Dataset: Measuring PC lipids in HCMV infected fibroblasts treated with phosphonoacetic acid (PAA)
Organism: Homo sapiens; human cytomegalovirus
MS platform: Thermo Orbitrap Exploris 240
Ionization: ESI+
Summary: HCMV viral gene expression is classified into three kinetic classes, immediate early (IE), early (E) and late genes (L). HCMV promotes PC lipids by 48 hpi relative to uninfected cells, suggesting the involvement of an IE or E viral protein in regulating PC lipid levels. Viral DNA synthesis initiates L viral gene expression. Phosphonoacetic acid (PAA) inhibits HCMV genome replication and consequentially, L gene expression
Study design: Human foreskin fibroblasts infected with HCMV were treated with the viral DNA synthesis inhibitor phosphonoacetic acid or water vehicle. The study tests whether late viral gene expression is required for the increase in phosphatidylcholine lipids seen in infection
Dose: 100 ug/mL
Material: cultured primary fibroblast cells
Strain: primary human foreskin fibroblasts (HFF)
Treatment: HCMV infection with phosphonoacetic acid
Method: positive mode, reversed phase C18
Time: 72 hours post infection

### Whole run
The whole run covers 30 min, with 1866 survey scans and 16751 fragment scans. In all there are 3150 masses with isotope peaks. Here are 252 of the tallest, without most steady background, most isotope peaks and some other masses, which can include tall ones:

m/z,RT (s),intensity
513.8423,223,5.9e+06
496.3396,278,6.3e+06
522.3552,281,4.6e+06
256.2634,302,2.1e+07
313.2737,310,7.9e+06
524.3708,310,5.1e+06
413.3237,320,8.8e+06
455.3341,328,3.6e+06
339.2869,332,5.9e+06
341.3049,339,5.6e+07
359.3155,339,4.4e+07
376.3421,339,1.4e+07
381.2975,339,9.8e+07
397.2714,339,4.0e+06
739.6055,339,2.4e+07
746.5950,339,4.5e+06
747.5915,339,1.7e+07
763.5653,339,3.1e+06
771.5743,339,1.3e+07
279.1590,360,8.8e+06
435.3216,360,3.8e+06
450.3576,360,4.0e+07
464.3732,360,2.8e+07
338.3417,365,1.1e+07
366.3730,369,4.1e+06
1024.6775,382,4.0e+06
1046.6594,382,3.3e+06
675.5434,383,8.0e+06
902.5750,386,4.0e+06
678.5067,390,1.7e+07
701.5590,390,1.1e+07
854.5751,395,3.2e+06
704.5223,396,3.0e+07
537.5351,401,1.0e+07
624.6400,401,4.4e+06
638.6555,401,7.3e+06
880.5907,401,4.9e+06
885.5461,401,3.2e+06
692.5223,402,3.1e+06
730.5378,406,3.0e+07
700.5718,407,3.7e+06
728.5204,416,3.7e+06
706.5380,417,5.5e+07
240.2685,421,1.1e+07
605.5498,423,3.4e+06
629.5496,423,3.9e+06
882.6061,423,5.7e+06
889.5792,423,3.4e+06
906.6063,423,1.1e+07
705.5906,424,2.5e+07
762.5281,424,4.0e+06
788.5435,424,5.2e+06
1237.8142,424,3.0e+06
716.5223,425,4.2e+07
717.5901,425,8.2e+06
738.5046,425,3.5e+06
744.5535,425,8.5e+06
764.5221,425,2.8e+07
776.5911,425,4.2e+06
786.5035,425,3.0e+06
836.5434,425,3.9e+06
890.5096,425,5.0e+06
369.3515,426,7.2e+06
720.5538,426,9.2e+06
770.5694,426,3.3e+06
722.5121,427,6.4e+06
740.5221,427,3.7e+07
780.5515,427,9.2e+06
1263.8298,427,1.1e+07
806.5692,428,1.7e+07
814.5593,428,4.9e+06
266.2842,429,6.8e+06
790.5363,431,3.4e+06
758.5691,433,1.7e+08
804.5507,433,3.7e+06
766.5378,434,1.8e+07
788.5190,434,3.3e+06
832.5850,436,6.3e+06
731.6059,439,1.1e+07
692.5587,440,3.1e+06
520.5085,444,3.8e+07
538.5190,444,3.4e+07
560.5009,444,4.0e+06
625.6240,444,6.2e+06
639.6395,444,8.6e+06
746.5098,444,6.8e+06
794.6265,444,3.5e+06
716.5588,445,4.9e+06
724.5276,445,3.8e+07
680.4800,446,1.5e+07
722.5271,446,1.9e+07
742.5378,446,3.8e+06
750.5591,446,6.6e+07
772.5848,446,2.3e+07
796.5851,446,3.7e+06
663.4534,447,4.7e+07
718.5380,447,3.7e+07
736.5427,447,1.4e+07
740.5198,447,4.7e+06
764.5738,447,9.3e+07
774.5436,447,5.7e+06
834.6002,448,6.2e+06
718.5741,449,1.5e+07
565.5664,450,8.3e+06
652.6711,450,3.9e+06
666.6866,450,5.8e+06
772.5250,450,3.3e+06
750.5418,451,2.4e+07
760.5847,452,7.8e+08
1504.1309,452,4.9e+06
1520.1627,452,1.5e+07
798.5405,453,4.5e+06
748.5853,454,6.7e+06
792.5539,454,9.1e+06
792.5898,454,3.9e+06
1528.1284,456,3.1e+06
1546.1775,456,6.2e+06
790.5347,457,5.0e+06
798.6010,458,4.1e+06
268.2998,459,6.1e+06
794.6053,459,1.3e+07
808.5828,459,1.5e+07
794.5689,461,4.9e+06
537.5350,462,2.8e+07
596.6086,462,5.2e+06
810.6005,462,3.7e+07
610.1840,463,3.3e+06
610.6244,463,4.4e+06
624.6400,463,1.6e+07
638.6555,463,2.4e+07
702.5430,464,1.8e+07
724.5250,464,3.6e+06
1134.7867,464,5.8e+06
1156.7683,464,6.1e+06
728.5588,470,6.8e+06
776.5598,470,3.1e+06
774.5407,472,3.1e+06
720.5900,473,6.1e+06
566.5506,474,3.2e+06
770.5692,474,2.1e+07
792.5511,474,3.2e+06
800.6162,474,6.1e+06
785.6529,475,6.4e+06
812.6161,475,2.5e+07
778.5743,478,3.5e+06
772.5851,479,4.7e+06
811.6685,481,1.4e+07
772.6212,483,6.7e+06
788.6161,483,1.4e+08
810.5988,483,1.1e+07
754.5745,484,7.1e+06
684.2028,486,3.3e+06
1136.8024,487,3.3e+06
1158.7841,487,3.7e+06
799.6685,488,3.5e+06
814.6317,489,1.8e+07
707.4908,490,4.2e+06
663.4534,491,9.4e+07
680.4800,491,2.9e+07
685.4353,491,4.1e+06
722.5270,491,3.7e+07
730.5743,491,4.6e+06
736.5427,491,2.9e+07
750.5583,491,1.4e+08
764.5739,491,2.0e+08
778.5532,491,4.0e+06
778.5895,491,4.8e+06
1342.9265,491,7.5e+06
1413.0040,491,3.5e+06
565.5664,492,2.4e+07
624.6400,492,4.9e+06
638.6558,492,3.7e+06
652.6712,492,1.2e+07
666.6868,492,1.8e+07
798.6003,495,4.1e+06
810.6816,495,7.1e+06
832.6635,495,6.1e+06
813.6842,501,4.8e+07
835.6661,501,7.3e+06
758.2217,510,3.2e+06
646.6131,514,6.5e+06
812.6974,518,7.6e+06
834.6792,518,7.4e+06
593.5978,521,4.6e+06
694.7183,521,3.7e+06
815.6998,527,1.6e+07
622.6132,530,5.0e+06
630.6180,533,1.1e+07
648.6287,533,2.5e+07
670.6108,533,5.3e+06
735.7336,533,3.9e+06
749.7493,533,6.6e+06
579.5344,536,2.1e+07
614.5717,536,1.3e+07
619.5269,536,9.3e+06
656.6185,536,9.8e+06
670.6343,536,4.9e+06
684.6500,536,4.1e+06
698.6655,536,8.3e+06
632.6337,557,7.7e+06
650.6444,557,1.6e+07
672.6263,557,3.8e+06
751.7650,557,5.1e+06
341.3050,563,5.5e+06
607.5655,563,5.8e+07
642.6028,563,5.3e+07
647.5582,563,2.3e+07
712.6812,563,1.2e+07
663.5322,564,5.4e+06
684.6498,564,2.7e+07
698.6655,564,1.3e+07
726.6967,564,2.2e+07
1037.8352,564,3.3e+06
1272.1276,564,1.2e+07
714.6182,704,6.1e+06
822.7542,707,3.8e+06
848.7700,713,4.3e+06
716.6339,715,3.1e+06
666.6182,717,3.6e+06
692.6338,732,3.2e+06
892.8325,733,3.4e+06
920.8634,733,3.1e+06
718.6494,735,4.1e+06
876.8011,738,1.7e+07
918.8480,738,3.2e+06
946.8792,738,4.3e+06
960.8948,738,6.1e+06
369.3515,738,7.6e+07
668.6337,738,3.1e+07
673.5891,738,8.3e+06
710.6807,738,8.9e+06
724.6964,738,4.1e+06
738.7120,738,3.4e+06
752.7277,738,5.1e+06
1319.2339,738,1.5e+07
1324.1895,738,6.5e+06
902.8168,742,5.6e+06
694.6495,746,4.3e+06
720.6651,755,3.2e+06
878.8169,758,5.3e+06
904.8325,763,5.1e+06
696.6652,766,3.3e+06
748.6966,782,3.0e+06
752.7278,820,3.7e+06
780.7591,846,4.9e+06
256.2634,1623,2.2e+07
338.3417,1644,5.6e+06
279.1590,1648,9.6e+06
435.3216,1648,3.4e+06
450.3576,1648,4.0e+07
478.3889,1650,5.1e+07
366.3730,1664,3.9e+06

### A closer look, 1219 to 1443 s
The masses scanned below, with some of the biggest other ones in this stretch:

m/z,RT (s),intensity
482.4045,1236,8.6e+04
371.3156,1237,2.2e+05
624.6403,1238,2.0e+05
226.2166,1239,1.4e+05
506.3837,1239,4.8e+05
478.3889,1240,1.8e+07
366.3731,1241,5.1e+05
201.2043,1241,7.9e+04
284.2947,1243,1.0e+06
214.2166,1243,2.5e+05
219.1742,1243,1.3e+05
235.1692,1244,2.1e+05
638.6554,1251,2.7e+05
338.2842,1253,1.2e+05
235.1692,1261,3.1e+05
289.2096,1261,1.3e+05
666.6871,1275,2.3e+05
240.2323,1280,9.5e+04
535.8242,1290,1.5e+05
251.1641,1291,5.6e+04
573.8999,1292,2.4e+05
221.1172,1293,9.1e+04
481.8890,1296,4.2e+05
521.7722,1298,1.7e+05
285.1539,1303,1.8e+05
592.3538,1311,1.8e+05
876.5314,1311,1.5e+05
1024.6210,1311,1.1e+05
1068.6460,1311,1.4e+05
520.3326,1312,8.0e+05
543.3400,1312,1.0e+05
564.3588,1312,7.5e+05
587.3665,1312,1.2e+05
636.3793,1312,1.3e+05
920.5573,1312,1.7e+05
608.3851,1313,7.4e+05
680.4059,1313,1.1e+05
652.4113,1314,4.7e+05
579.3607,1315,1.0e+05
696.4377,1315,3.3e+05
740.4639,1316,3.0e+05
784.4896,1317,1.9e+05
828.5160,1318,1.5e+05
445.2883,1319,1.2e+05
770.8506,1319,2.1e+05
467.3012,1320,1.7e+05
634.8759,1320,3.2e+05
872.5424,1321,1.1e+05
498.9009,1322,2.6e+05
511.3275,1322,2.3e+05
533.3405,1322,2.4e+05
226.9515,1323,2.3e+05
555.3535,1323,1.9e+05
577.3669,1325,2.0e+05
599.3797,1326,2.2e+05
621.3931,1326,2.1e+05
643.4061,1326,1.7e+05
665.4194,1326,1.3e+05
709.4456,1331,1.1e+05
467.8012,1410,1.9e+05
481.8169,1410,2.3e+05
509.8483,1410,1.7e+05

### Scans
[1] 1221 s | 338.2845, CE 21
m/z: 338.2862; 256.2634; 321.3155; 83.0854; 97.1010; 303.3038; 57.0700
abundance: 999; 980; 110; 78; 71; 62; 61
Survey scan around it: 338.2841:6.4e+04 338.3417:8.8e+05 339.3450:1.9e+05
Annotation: No annotation. The spectrum may be mixed.

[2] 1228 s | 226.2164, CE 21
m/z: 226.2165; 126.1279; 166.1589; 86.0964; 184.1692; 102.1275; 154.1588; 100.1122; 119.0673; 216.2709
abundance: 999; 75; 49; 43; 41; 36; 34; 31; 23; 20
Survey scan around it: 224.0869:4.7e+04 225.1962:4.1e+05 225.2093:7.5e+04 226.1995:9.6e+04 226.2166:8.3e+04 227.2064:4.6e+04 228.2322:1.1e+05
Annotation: Ion formula probably C14H28NO+. Confidence 0.84. The spectrum may be mixed.
Peaks:
86.0964 = C5H12N+
100.1122 = C6H14N+
102.1275 = C6H16N+
126.1279 = C8H16N+
154.1588 = C10H20N+ (C4H8O lost)
166.1589 = C11H20N+ (C3H8O lost)
184.1692 = C11H22NO+ (C3H6 lost)
226.2165 = C14H28NO+ precursor

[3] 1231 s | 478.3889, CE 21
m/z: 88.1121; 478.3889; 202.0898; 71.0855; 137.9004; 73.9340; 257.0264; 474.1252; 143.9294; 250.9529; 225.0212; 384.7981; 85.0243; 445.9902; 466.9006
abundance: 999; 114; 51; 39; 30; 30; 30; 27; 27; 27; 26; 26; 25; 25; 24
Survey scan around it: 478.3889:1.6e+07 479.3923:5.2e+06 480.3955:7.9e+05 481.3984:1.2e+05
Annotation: Ion formula probably C29H52NO4+. This scan alone may not settle the call. Confidence 0.84.
Peaks:
88.1121 = C5H14N+
478.3889 = C29H52NO4+ precursor

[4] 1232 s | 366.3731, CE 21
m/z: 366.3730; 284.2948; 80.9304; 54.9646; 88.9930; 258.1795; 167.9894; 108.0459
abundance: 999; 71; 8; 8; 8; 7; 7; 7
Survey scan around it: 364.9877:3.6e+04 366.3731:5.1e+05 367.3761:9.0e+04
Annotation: Ion formula probably C24H48NO+. Confidence 0.62.
Peaks:
284.2948 = C18H38NO+ (C6H10 lost)
366.3730 = C24H48NO+ precursor
Possible structures for C24H47NO [M+H]+ (probability):
N-cyclohexyloctadecanamide, CCCCCCCCCCCCCCCCCC(=O)NC1CCCCC1 0.12
something else 0.88

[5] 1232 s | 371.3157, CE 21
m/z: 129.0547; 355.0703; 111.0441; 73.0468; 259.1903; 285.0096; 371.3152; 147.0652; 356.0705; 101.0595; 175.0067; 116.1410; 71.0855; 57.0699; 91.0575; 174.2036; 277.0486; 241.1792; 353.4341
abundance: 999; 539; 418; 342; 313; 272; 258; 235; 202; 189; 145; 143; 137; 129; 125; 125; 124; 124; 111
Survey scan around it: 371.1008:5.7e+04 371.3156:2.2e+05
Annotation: [M+H]+ of C22H42O4; best candidate, uncertain: Di(2-ethylhexyl) adipate, CCCCC(CC)COC(=O)CCCCC(=O)OCC(CC)CCCC. This scan alone may not settle the call. Confidence 0.53.
Peaks:
57.0699 = C4H9+
71.0855 = C5H11+
101.0595 = C5H9O2+
111.0441 = C6H7O2+
129.0547 = C6H9O3+
147.0652 = C6H11O4+
241.1792 = C14H25O3+
259.1903 = C14H27O4+
371.3152 = C22H43O4+ precursor
Possible structures for C22H42O4 [M+H]+ (probability):
Di(2-ethylhexyl) adipate, CCCCC(CC)COC(=O)CCCCC(=O)OCC(CC)CCCC 0.53
Dioctyl adipate, CCCCCCCCOC(=O)CCCCC(=O)OCCCCCCCC 0.11
bis(6-methylheptyl) hexanedioate, CC(C)CCCCCOC(=O)CCCCC(=O)OCCCCCC(C)C 0.04
something else 0.32

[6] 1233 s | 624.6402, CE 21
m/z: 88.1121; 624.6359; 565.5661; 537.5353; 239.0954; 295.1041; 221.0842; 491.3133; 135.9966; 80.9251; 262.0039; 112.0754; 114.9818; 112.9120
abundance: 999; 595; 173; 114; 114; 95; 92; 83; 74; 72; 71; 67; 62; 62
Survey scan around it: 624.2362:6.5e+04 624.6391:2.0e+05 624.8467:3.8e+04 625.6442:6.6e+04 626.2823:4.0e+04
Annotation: Formula candidates: C39H82N3O2+ 0.18. Mass differences fit C3H9N to 565.5661.

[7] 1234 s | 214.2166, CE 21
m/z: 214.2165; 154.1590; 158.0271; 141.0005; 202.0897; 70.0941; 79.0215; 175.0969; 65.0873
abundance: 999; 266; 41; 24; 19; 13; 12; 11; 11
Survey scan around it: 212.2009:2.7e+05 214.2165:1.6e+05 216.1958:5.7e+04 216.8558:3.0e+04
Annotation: Ion formula probably C13H28NO+. The call may need more than this one scan. Confidence 0.84.
Peaks:
154.1590 = C10H20N+ (C3H8O lost)
214.2165 = C13H28NO+ precursor

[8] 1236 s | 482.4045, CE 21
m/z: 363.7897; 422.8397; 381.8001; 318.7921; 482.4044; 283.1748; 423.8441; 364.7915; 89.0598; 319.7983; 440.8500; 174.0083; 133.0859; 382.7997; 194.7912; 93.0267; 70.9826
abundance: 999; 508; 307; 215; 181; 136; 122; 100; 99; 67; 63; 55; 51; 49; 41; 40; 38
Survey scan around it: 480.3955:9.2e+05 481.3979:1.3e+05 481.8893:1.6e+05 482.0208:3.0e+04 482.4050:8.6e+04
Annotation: Ion formula probably C25H56NO7+. The call may need more than this one scan. Much of the strong signal is not assigned to this ion. The spectrum may be mixed.

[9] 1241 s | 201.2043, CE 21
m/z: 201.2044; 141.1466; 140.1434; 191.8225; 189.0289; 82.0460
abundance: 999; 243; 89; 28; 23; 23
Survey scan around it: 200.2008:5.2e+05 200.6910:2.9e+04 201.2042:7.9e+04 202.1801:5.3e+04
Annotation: The ion is C12H26NO+. The selected precursor is its M+1 isotope peak.

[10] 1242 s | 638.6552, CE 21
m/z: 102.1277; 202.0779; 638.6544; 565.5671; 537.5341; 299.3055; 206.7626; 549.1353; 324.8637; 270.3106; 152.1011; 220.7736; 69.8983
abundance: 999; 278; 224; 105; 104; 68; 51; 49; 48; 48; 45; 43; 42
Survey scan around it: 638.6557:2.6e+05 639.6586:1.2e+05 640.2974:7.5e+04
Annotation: Formula candidates: C40H84N3O2+ 0.38.

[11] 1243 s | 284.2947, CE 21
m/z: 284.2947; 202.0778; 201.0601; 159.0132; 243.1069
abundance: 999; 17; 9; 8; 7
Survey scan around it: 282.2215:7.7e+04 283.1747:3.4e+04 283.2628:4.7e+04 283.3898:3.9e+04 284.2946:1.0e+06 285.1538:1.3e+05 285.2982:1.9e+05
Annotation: The ion is C18H38NO+. May be an in-source fragment.

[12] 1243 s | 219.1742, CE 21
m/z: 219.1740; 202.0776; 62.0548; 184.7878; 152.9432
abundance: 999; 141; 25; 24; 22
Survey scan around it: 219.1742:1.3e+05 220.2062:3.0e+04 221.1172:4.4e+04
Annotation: Ion formula probably C15H23O+. This scan alone may not settle the call.

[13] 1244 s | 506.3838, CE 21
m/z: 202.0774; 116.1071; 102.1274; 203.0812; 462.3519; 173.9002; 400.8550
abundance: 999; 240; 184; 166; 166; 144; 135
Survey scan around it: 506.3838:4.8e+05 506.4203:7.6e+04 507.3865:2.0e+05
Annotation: Ion formula probably C30H52NO5+. This scan alone may not settle the call. Confidence 0.87.
Peaks:
102.1274 = C6H16N+
116.1071 = C6H14NO+
202.0774 = C16H10+•

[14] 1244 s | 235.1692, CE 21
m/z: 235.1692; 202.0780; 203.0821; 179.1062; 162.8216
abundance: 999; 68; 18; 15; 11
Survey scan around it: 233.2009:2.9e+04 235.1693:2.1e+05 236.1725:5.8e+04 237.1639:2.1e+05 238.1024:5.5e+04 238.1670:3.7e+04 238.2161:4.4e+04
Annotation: The ion is C15H23O2+. This scan alone may not settle the call.

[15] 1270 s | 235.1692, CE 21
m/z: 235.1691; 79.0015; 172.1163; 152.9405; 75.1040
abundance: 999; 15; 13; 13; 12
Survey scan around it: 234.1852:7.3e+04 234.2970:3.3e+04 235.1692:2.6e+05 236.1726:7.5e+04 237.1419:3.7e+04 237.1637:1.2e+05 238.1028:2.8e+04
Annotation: Ion formula probably C15H23O2+. This scan alone may not settle the call.

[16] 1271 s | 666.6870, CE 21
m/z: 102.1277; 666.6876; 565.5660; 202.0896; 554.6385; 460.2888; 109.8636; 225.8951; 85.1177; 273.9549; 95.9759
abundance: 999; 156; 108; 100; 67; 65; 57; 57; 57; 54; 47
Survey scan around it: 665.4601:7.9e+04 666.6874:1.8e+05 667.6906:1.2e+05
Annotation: Formula candidates: C42H88N3O2+ 0.10.

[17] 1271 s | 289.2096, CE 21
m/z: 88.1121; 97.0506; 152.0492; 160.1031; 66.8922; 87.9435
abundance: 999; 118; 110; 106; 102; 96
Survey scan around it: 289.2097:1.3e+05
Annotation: Unassigned.

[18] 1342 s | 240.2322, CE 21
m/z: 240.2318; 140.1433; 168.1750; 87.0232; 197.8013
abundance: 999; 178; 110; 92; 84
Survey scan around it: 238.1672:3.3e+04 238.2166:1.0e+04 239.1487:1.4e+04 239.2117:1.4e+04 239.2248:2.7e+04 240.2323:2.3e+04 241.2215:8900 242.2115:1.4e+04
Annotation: C15H30NO+; most likely C15H29NO as [M+H]+. No structure assigned. Confidence 0.79.
Peaks:
140.1433 = C9H18N+
168.1750 = C11H22N+ (C4H8O lost)
240.2318 = C15H30NO+ precursor

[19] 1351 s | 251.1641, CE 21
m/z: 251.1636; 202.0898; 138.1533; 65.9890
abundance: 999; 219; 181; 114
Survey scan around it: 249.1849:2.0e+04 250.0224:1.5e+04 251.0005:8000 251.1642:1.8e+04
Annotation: Ion formula probably C15H23O3+.

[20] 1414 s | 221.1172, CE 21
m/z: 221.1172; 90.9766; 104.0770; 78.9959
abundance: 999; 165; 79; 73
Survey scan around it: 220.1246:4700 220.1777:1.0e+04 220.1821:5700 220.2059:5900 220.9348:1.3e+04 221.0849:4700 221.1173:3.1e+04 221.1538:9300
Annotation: Ion formula probably C13H17O3+. May be an in-source fragment.

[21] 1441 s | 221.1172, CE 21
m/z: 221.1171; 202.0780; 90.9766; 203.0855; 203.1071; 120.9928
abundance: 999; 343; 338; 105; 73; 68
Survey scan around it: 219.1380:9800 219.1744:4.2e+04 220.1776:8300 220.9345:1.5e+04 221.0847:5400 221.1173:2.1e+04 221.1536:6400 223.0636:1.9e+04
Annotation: Ion formula probably C13H17O3+. May be an in-source fragment. The spectrum may be mixed.

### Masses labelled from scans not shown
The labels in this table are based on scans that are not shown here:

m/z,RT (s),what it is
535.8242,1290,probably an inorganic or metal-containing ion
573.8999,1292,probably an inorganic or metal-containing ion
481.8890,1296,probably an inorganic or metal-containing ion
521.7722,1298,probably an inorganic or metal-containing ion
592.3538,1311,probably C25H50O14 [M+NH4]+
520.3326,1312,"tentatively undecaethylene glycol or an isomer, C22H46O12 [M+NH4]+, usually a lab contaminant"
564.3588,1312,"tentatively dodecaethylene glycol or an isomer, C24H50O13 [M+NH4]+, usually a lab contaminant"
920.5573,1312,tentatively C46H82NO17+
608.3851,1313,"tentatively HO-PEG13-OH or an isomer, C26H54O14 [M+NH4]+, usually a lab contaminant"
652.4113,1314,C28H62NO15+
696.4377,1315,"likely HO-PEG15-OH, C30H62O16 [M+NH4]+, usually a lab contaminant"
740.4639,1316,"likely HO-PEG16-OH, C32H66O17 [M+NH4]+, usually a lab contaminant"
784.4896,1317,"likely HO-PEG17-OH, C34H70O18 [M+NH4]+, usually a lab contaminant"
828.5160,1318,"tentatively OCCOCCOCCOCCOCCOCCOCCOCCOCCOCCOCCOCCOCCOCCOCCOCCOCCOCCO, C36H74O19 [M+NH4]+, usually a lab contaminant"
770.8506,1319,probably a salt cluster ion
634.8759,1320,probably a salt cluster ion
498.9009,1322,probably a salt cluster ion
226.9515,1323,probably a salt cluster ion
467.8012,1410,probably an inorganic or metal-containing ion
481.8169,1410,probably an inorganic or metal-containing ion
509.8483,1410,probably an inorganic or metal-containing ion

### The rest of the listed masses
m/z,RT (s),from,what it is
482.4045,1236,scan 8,tentatively C25H56NO7+ (the spectrum may be mixed)
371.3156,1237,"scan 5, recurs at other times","tentatively Di(2-ethylhexyl) adipate, C22H42O4 [M+H]+, usually a lab contaminant (perhaps background, or a peak's tail)"
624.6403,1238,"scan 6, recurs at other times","not assigned (perhaps background, or a peak's tail)"
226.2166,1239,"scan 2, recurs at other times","tentatively C14H28NO+ (the spectrum may be mixed) (perhaps background, or a peak's tail)"
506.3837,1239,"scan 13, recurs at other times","tentatively C30H52NO5+ (perhaps background, or a peak's tail)"
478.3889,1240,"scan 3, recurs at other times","tentatively C29H52NO4+ (perhaps background, or a peak's tail)"
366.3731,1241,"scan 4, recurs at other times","tentatively C24H48NO+ (perhaps background, or a peak's tail)"
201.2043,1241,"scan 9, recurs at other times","perhaps an isotope peak of C12H26NO+ (perhaps background, or a peak's tail)"
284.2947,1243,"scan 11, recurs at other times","probably C18H38NO+ (perhaps background, or a peak's tail)"
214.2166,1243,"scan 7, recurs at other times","tentatively C13H28NO+ (perhaps background, or a peak's tail)"
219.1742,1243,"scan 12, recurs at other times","tentatively C15H23O+ (perhaps background, or a peak's tail)"
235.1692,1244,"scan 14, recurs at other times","probably C15H23O2+ (perhaps background, or a peak's tail)"
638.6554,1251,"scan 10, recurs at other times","not assigned (perhaps background, or a peak's tail)"
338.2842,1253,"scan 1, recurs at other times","not assigned (perhaps background, or a peak's tail)"
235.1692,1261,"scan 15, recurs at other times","tentatively C15H23O2+ (perhaps background, or a peak's tail)"
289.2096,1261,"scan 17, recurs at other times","not assigned (perhaps background, or a peak's tail)"
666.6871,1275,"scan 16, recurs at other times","not assigned (perhaps background, or a peak's tail)"
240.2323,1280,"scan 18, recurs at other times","probably C15H29NO [M+H]+ (perhaps background, or a peak's tail)"
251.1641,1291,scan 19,tentatively C15H23O3+
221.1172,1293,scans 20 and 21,tentatively C13H17O3+
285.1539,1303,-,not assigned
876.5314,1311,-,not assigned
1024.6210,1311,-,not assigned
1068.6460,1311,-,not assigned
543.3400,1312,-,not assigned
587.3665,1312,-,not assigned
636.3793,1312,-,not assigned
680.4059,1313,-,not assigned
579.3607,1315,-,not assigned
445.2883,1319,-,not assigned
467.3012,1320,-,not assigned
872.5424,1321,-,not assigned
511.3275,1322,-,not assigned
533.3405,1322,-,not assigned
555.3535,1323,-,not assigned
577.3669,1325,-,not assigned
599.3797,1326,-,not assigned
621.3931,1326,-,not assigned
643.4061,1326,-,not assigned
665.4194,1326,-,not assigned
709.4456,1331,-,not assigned